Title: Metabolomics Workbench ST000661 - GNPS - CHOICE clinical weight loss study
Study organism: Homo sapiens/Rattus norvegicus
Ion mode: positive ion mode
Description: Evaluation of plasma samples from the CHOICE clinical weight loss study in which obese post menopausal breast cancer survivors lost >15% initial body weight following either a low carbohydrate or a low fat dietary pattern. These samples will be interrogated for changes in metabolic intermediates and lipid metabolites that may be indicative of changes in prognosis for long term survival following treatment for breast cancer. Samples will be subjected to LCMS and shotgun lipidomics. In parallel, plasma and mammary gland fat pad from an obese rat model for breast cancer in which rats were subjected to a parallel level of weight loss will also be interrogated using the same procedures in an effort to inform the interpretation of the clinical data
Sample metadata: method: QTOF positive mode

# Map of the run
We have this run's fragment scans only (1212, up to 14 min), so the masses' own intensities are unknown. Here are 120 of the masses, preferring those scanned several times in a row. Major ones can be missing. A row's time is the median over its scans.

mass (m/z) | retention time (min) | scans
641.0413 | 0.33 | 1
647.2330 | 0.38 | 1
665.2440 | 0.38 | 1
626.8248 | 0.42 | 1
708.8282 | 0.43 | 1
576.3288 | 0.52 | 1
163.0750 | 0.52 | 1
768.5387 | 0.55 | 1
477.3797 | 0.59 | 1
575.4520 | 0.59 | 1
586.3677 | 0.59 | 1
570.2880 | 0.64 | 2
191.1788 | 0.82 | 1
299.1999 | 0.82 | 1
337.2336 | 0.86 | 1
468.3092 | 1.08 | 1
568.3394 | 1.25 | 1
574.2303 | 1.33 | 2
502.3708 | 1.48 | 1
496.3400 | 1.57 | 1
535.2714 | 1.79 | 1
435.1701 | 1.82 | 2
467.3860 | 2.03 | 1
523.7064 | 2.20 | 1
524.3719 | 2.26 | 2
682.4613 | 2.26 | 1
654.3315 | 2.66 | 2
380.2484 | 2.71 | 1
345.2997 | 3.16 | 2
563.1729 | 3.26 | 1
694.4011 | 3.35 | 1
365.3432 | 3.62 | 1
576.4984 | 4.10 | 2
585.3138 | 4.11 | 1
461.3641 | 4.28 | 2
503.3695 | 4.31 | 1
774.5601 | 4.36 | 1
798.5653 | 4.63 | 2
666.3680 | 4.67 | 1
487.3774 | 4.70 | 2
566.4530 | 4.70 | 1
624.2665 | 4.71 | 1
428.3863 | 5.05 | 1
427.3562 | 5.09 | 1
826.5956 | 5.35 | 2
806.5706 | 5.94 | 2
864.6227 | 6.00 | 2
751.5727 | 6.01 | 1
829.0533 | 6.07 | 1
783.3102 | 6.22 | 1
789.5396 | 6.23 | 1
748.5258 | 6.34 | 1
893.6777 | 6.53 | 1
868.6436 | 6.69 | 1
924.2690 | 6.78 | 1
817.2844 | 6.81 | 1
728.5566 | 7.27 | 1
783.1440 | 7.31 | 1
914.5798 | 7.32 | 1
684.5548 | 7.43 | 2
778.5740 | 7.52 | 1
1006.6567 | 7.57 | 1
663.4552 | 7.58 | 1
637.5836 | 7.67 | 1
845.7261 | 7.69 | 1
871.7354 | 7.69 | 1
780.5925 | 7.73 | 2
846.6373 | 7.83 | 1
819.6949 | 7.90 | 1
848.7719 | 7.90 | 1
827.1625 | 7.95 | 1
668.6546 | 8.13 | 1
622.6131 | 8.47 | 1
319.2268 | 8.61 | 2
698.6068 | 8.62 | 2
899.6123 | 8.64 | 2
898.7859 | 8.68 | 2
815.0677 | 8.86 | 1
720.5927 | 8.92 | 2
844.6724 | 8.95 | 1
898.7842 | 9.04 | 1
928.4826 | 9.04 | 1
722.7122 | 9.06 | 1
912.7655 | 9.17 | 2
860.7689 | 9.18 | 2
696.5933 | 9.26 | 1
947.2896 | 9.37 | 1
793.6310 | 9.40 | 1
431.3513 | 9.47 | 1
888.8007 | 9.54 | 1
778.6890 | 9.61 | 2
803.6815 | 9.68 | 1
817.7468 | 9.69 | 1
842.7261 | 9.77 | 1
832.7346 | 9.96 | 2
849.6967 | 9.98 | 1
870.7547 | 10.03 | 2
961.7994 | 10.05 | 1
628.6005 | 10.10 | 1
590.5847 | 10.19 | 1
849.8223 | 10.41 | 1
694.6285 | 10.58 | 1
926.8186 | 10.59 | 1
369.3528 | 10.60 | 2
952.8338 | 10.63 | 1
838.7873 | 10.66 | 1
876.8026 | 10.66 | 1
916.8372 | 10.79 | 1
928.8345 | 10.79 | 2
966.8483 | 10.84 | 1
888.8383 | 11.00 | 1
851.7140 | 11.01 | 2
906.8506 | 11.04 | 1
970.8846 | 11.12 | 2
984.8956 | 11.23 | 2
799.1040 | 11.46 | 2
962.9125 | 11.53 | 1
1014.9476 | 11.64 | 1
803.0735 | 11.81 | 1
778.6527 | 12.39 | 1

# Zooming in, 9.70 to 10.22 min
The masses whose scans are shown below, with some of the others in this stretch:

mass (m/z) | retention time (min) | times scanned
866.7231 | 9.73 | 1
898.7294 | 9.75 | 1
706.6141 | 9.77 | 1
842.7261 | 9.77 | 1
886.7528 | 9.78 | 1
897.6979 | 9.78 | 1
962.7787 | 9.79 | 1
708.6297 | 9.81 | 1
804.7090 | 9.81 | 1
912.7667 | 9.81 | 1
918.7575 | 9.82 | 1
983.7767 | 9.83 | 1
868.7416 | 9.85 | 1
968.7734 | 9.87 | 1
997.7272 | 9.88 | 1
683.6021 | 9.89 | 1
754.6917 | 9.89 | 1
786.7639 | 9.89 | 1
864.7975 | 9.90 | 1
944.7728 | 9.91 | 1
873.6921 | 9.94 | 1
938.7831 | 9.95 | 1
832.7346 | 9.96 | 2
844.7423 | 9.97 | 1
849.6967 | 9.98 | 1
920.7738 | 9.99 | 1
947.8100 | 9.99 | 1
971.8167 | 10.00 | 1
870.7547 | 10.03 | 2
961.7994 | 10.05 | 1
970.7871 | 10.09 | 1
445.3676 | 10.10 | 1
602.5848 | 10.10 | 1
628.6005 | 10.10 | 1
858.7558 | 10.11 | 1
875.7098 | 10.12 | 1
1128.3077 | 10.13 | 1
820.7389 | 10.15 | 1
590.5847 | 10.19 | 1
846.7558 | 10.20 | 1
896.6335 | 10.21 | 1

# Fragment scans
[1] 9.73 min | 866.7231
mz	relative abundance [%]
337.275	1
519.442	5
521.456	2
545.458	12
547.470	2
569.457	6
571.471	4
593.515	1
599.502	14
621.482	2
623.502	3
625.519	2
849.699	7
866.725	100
Lipid: TG 52:7 (C55H92O6, [M+NH4]+).
Fragment ions: 866.725 C55H96NO6+ precursor | 849.699 C55H93O6+ | 625.519 C41H69O4+ | 623.502 C41H67O4+ | 599.502 C39H67O4+ | 593.515 C37H69O5+ | 571.471 C37H63O4+ | 569.457 C37H61O4+ | 547.470 C35H63O4+ | 545.458 C35H61O4+ | 521.456 C33H61O4+ | 519.442 C33H59O4+ | 337.275 C21H37O3+

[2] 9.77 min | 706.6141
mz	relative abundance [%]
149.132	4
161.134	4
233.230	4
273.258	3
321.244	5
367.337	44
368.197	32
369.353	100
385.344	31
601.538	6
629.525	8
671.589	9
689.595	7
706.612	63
[M+NH4]+ of CE 20:4;O, C47H76O3.
Fragment ions: 706.612 C47H80NO3+ precursor | 601.538 C43H69O+ | 385.344 C27H45O+ | 369.353 C27H45+ | 367.337 C27H43+ | 321.244 C20H33O3+ | 149.132 C11H17+

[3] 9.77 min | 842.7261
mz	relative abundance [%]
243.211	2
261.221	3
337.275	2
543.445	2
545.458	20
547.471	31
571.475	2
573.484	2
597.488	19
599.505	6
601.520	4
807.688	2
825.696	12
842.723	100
[M+NH4]+ of TG 50:5, C53H92O6 (rule-based lipid annotation).
Fragment ions: 842.723 C53H96NO6+ precursor | 825.696 C53H93O6+ | 807.688 C53H91O5+ | 601.520 C39H69O4+ | 599.505 C39H67O4+ | 597.488 C39H65O4+ | 571.475 C37H63O4+ | 547.471 C35H63O4+ | 545.458 C35H61O4+ | 337.275 C21H37O3+ | 261.221 C18H29O+ | 243.211 C18H27+

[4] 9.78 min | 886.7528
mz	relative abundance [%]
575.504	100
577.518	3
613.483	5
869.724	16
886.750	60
Best ion formula, uncertain: C55H100NO7+.
Fragment ions: 886.750 C55H100NO7+ precursor | 869.724 C55H97O7+ | 613.483 C39H65O5+ | 575.504 C37H67O4+

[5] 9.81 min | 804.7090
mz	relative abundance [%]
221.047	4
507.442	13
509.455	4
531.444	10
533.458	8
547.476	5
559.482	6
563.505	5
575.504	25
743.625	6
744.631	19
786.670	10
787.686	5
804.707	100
Ion formula C50H94NO6+; adduct and structure open. Class: Glycerolipids.
Fragment ions: 804.707 C50H94NO6+ precursor | 787.686 C50H91O6+ | 786.670 C50H90O6+• | 744.631 C47H84O6+• | 575.504 C37H67O4+ | 563.505 C36H67O4+ | 547.476 C35H63O4+ | 533.458 C34H61O4+ | 531.444 C34H59O4+ | 509.455 C32H61O4+ | 507.442 C32H59O4+

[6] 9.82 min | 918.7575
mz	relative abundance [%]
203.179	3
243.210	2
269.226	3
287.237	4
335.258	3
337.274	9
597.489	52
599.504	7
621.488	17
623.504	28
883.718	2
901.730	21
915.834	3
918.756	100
Level 3: TG 56:9 | C59H96O6 | [M+NH4]+. Only the total of carbons and double bonds is known.
Fragment ions: 918.756 C59H100NO6+ precursor | 901.730 C59H97O6+ | 883.718 C59H95O5+ | 623.504 C41H67O4+ | 621.488 C41H65O4+ | 599.504 C39H67O4+ | 597.489 C39H65O4+ | 337.274 C21H37O3+ | 335.258 C21H35O3+ | 287.237 C20H31O+ | 269.226 C20H29+ | 243.210 C18H27+ | 203.179 C15H23+

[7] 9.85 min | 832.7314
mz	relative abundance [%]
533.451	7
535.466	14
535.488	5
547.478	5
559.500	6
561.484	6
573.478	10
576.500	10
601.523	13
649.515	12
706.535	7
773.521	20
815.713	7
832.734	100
Best ion formula, uncertain: C52H96NO6+. What was isolated is the M+2 isotope of that ion.

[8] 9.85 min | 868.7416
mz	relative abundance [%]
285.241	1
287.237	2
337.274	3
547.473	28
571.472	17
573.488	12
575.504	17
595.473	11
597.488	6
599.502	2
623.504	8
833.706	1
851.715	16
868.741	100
Level 3: TG 52:6 | C55H94O6 | [M+NH4]+.
Fragment ions: 868.741 C55H98NO6+ precursor | 851.715 C55H95O6+ | 833.706 C55H93O5+ | 623.504 C41H67O4+ | 599.502 C39H67O4+ | 597.488 C39H65O4+ | 595.473 C39H63O4+ | 575.504 C37H67O4+ | 573.488 C37H65O4+ | 571.472 C37H63O4+ | 547.473 C35H63O4+ | 337.274 C21H37O3+ | 287.237 C20H31O+

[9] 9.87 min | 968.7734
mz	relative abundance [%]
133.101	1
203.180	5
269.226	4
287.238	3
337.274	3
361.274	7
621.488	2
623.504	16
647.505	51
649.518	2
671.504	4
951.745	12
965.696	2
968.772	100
triacylglycerol; TG 60:12; C63H98O6; [M+NH4]+.
Fragment ions: 968.772 C63H102NO6+ precursor | 951.745 C63H99O6+ | 671.504 C45H67O4+ | 649.518 C43H69O4+ | 647.505 C43H67O4+ | 623.504 C41H67O4+ | 361.274 C23H37O3+ | 337.274 C21H37O3+ | 287.238 C20H31O+ | 269.226 C20H29+ | 203.180 C15H23+

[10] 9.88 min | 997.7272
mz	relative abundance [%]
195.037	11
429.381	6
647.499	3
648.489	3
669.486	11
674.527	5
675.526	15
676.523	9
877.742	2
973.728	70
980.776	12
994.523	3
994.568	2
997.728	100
Best ion formula, uncertain: C65H98NaO6+.

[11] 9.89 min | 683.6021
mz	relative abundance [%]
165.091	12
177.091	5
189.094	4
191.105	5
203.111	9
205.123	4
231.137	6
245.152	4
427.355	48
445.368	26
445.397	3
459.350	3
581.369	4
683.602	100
Best ion formula, uncertain: C45H79O4+. A better scan would help confirm this.
Fragment ions: 683.602 C45H79O4+ precursor | 459.350 C29H47O4+ | 445.368 C29H49O3+ | 427.355 C29H47O2+ | 231.137 C15H19O2+ | 205.123 C13H17O2+ | 177.091 C11H13O2+ | 165.091 C10H13O2+

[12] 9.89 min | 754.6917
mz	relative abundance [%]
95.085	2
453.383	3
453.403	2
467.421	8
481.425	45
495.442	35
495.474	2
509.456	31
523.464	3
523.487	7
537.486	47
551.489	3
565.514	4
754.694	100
Level 3: TG 43:0 | C46H88O6 | [M+NH4]+.
Fragment ions: 754.694 C46H92NO6+ precursor | 537.486 C34H65O4+ | 509.456 C32H61O4+ | 495.474 C32H63O3+ | 495.442 C31H59O4+ | 481.425 C30H57O4+

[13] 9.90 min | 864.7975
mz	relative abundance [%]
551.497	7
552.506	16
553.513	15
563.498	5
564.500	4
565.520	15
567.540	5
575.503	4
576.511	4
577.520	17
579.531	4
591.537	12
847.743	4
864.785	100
Formula only (level 4): ion C54H106NO6+; adduct uncertain.
Fragment ions: 591.537 C38H71O4+ | 579.531 C37H71O4+ | 577.520 C37H69O4+ | 576.511 C37H68O4+• | 565.520 C36H69O4+ | 564.500 C35H66NO4+

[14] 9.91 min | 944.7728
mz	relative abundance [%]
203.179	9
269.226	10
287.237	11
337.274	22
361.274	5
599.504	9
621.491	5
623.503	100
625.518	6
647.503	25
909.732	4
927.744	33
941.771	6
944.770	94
Lipid: TG 58:10 (C61H98O6, [M+NH4]+).
Fragment ions: 944.770 C61H102NO6+ precursor | 927.744 C61H99O6+ | 647.503 C43H67O4+ | 625.518 C41H69O4+ | 623.503 C41H67O4+ | 621.491 C41H65O4+ | 599.504 C39H67O4+ | 361.274 C23H37O3+ | 337.274 C21H37O3+ | 287.237 C20H31O+ | 269.226 C20H29+ | 203.179 C15H23+

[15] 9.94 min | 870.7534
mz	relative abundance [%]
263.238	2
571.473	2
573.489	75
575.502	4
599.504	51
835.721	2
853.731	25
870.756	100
triacylglycerol; TG 52:5; C55H96O6; [M+NH4]+.
Fragment ions: 870.756 C55H100NO6+ precursor | 853.731 C55H97O6+ | 599.504 C39H67O4+ | 575.502 C37H67O4+ | 573.489 C37H65O4+

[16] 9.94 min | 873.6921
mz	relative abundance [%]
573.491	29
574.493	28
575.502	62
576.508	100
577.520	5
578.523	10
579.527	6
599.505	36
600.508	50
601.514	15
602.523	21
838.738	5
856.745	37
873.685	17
Best ion formula, uncertain: C55H94NaO6+.
Fragment ions: 873.685 C55H94NaO6+ precursor | 573.491 C37H65O4+

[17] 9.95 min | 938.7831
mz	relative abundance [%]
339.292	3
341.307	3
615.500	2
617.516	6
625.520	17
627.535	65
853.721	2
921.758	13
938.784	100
Best ion formula, uncertain: C59H104NO7+.
Fragment ions: 938.784 C59H104NO7+ precursor | 921.758 C59H101O7+ | 627.535 C41H71O4+ | 625.520 C41H69O4+ | 617.516 C39H69O5+ | 341.307 C21H41O3+

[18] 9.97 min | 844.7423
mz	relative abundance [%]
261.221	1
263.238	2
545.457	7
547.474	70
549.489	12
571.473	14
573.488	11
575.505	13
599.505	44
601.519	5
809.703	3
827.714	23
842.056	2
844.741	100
Lipid: TG 50:4 (C53H94O6, [M+NH4]+).
Fragment ions: 844.741 C53H98NO6+ precursor | 827.714 C53H95O6+ | 601.519 C39H69O4+ | 599.505 C39H67O4+ | 575.505 C37H67O4+ | 573.488 C37H65O4+ | 571.473 C37H63O4+ | 549.489 C35H65O4+ | 547.474 C35H63O4+ | 545.457 C35H61O4+

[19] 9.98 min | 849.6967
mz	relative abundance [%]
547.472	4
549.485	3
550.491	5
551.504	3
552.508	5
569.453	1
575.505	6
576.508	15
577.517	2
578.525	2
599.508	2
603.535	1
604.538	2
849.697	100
Appears at about the same time as scan 18, and together they fit one molecule, C53H94O6, as [M+NH4]+ there and [M+Na]+ here. That would make the ion C53H94NaO6+.
Fragment ions: 849.697 C53H94NaO6+ precursor | 569.453 C35H62NaO4+

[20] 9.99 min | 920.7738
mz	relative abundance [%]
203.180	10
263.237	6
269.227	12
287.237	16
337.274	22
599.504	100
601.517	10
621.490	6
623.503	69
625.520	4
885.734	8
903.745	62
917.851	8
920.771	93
Lipid: TG 56:8 (C59H98O6, [M+NH4]+).
Fragment ions: 920.771 C59H102NO6+ precursor | 903.745 C59H99O6+ | 885.734 C59H97O5+ | 625.520 C41H69O4+ | 623.503 C41H67O4+ | 621.490 C41H65O4+ | 601.517 C39H69O4+ | 599.504 C39H67O4+ | 337.274 C21H37O3+ | 287.237 C20H31O+ | 269.227 C20H29+ | 263.237 C18H31O+ | 203.180 C15H23+

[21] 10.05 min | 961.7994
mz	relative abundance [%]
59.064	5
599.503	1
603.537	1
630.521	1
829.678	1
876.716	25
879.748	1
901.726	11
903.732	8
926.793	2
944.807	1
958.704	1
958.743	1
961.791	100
Best ion formula, uncertain: C61H105N2O6+. Another ion of the same compound would help confirm this.
Fragment ions: 961.791 C61H105N2O6+ precursor | 903.732 C58H97NO6+• | 901.726 C59H97O6+ | 879.748 C57H99O6+ | 603.537 C39H71O4+

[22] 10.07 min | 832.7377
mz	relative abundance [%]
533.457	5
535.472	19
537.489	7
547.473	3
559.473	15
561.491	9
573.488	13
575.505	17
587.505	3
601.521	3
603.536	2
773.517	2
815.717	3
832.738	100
triacylglycerol; TG 49:3; C52H94O6; [M+NH4]+.
Fragment ions: 832.738 C52H98NO6+ precursor | 815.717 C52H95O6+ | 603.536 C39H71O4+ | 601.521 C39H69O4+ | 587.505 C38H67O4+ | 575.505 C37H67O4+ | 573.488 C37H65O4+ | 561.491 C36H65O4+ | 559.473 C36H63O4+ | 547.473 C35H63O4+ | 537.489 C34H65O4+ | 535.472 C34H63O4+ | 533.457 C34H61O4+

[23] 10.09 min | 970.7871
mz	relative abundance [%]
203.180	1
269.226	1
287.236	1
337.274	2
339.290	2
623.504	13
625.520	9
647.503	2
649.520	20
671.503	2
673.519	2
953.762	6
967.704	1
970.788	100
[M+NH4]+ of TG 60:11, C63H100O6 (rule-based lipid annotation).
Fragment ions: 970.788 C63H104NO6+ precursor | 953.762 C63H101O6+ | 673.519 C45H69O4+ | 671.503 C45H67O4+ | 649.520 C43H69O4+ | 647.503 C43H67O4+ | 625.520 C41H69O4+ | 623.504 C41H67O4+ | 339.290 C21H39O3+ | 337.274 C21H37O3+ | 287.236 C20H31O+ | 269.226 C20H29+ | 203.180 C15H23+

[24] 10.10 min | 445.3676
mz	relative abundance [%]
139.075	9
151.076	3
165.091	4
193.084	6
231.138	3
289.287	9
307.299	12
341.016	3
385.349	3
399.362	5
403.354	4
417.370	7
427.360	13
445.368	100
Ion formula C29H49O3+; adduct and structure open.
Fragment ions: 445.368 C29H49O3+ precursor | 427.360 C29H47O2+ | 417.370 C28H49O2+ | 399.362 C28H47O+ | 385.349 C27H45O+ | 307.299 C21H39O+ | 289.287 C21H37+ | 231.138 C15H19O2+ | 165.091 C10H13O2+ | 151.076 C9H11O2+ | 139.075 C8H11O2+

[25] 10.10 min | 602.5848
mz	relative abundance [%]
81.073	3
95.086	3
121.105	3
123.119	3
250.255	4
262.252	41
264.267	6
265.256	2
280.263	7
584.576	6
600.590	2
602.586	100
A weak lead: Cer 40:2;O2, C40H77NO3, [M+H-H2O]+. A better scan would help confirm this.
Fragment ions: 602.586 C40H76NO2+ precursor | 584.576 C40H74NO+ | 280.263 C18H34NO+ | 262.252 C18H32N+ | 95.086 C7H11+

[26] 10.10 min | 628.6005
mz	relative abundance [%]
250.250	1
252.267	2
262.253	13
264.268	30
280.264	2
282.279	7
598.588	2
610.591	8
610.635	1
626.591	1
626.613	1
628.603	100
Fragments are those of a ceramide. Mass fits Cer 42:3;O2, C42H79NO3, as [M+H-H2O]+.
Fragment ions: 628.603 C42H78NO2+ precursor | 610.591 C42H76NO+ | 282.279 C18H36NO+ | 280.264 C18H34NO+ | 264.268 C18H34N+ | 262.253 C18H32N+ | 252.267 C17H34N+

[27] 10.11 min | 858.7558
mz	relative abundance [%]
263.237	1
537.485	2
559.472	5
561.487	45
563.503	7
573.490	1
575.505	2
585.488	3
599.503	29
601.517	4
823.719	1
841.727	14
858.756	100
Lipid: TG 51:4 (C54H96O6, [M+NH4]+). Sum composition; the individual chains are not resolved.
Fragment ions: 858.756 C54H100NO6+ precursor | 841.727 C54H97O6+ | 601.517 C39H69O4+ | 599.503 C39H67O4+ | 585.488 C38H65O4+ | 575.505 C37H67O4+ | 563.503 C36H67O4+ | 561.487 C36H65O4+ | 559.472 C36H63O4+ | 537.485 C34H65O4+

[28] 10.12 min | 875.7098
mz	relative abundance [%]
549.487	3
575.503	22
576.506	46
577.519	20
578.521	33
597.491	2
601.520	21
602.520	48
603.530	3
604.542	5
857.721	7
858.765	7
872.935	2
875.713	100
Ion formula C55H96NaO6+; adduct and structure open. Class: Glycerolipids. Another ion of the same compound would help confirm this.
Fragment ions: 875.713 C55H96NaO6+ precursor | 603.530 C37H72NaO4+

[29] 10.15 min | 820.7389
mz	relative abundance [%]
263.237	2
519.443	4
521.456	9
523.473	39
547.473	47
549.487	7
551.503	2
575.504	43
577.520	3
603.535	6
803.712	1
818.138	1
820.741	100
Lipid: TG 48:2 (C51H94O6, [M+NH4]+). Only the total of carbons and double bonds is known.
Fragment ions: 820.741 C51H98NO6+ precursor | 603.535 C39H71O4+ | 577.520 C37H69O4+ | 575.504 C37H67O4+ | 549.487 C35H65O4+ | 547.473 C35H63O4+ | 523.473 C33H63O4+ | 521.456 C33H61O4+ | 519.443 C33H59O4+

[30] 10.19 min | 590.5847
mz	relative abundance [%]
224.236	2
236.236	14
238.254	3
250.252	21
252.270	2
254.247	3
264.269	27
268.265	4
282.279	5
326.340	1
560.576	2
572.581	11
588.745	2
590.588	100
Level 3: Cer 39:1;O2 | C39H77NO3 | [M+H-H2O]+.
Fragment ions: 590.588 C39H76NO2+ precursor | 560.576 C38H74NO+ | 326.340 C21H44NO+ | 282.279 C18H36NO+ | 264.269 C18H34N+ | 254.247 C16H32NO+ | 252.270 C17H34N+ | 250.252 C17H32N+ | 238.254 C16H32N+ | 224.236 C15H30N+

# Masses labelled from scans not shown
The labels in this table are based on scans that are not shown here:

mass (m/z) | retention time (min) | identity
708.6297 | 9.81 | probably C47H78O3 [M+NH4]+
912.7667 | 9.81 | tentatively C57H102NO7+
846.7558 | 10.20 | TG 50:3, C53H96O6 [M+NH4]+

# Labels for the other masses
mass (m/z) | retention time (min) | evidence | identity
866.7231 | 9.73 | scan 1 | TG 52:7, C55H92O6 [M+NH4]+
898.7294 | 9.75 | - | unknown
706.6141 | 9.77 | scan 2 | CE 20:4;O, C47H76O3 [M+NH4]+
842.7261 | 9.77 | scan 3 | TG 50:5, C53H92O6 [M+NH4]+
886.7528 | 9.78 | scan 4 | tentatively C55H100NO7+
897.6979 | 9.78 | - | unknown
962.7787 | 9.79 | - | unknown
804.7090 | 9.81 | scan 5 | C50H94NO6+
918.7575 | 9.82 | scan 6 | TG 56:9, C59H96O6 [M+NH4]+
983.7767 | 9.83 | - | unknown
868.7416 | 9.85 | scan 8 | TG 52:6, C55H94O6 [M+NH4]+
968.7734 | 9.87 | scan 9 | TG 60:12, C63H98O6 [M+NH4]+
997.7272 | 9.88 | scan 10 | tentatively C65H98NaO6+
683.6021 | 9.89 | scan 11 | tentatively C45H79O4+
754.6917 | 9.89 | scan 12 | TG 43:0, C46H88O6 [M+NH4]+
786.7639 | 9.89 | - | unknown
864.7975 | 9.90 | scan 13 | C54H106NO6+
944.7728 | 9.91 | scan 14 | TG 58:10, C61H98O6 [M+NH4]+
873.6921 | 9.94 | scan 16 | tentatively C55H94NaO6+
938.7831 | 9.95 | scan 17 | tentatively C59H104NO7+
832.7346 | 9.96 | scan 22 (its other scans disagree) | TG 49:3, C52H94O6 [M+NH4]+
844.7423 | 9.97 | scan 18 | TG 50:4, C53H94O6 [M+NH4]+
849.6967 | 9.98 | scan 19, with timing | probably [M+Na]+ of the molecule that gives 844.7423 (TG 50:4)
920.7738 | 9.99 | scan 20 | TG 56:8, C59H98O6 [M+NH4]+
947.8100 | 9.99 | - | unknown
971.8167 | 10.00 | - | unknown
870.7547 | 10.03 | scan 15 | TG 52:5, C55H96O6 [M+NH4]+
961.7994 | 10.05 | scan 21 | tentatively C61H105N2O6+
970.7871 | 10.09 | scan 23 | TG 60:11, C63H100O6 [M+NH4]+
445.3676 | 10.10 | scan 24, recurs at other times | C29H49O3+ (perhaps background, or a peak's tail)
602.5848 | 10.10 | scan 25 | tentatively Cer 40:2;O2, C40H77NO3 [M+H-H2O]+
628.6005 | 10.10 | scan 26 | Cer 42:3;O2, C42H79NO3 [M+H-H2O]+
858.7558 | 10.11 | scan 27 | TG 51:4, C54H96O6 [M+NH4]+
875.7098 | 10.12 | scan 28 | probably C55H96NaO6+
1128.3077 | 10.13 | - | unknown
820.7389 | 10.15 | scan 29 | TG 48:2, C51H94O6 [M+NH4]+
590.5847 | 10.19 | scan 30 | Cer 39:1;O2, C39H77NO3 [M+H-H2O]+
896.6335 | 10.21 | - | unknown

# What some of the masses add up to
- At 9.97 min, 2 masses probably come from one molecule, TG 50:4 (C53H94O6): 844.7423 [M+NH4]+ and 849.6967 [M+Na]+.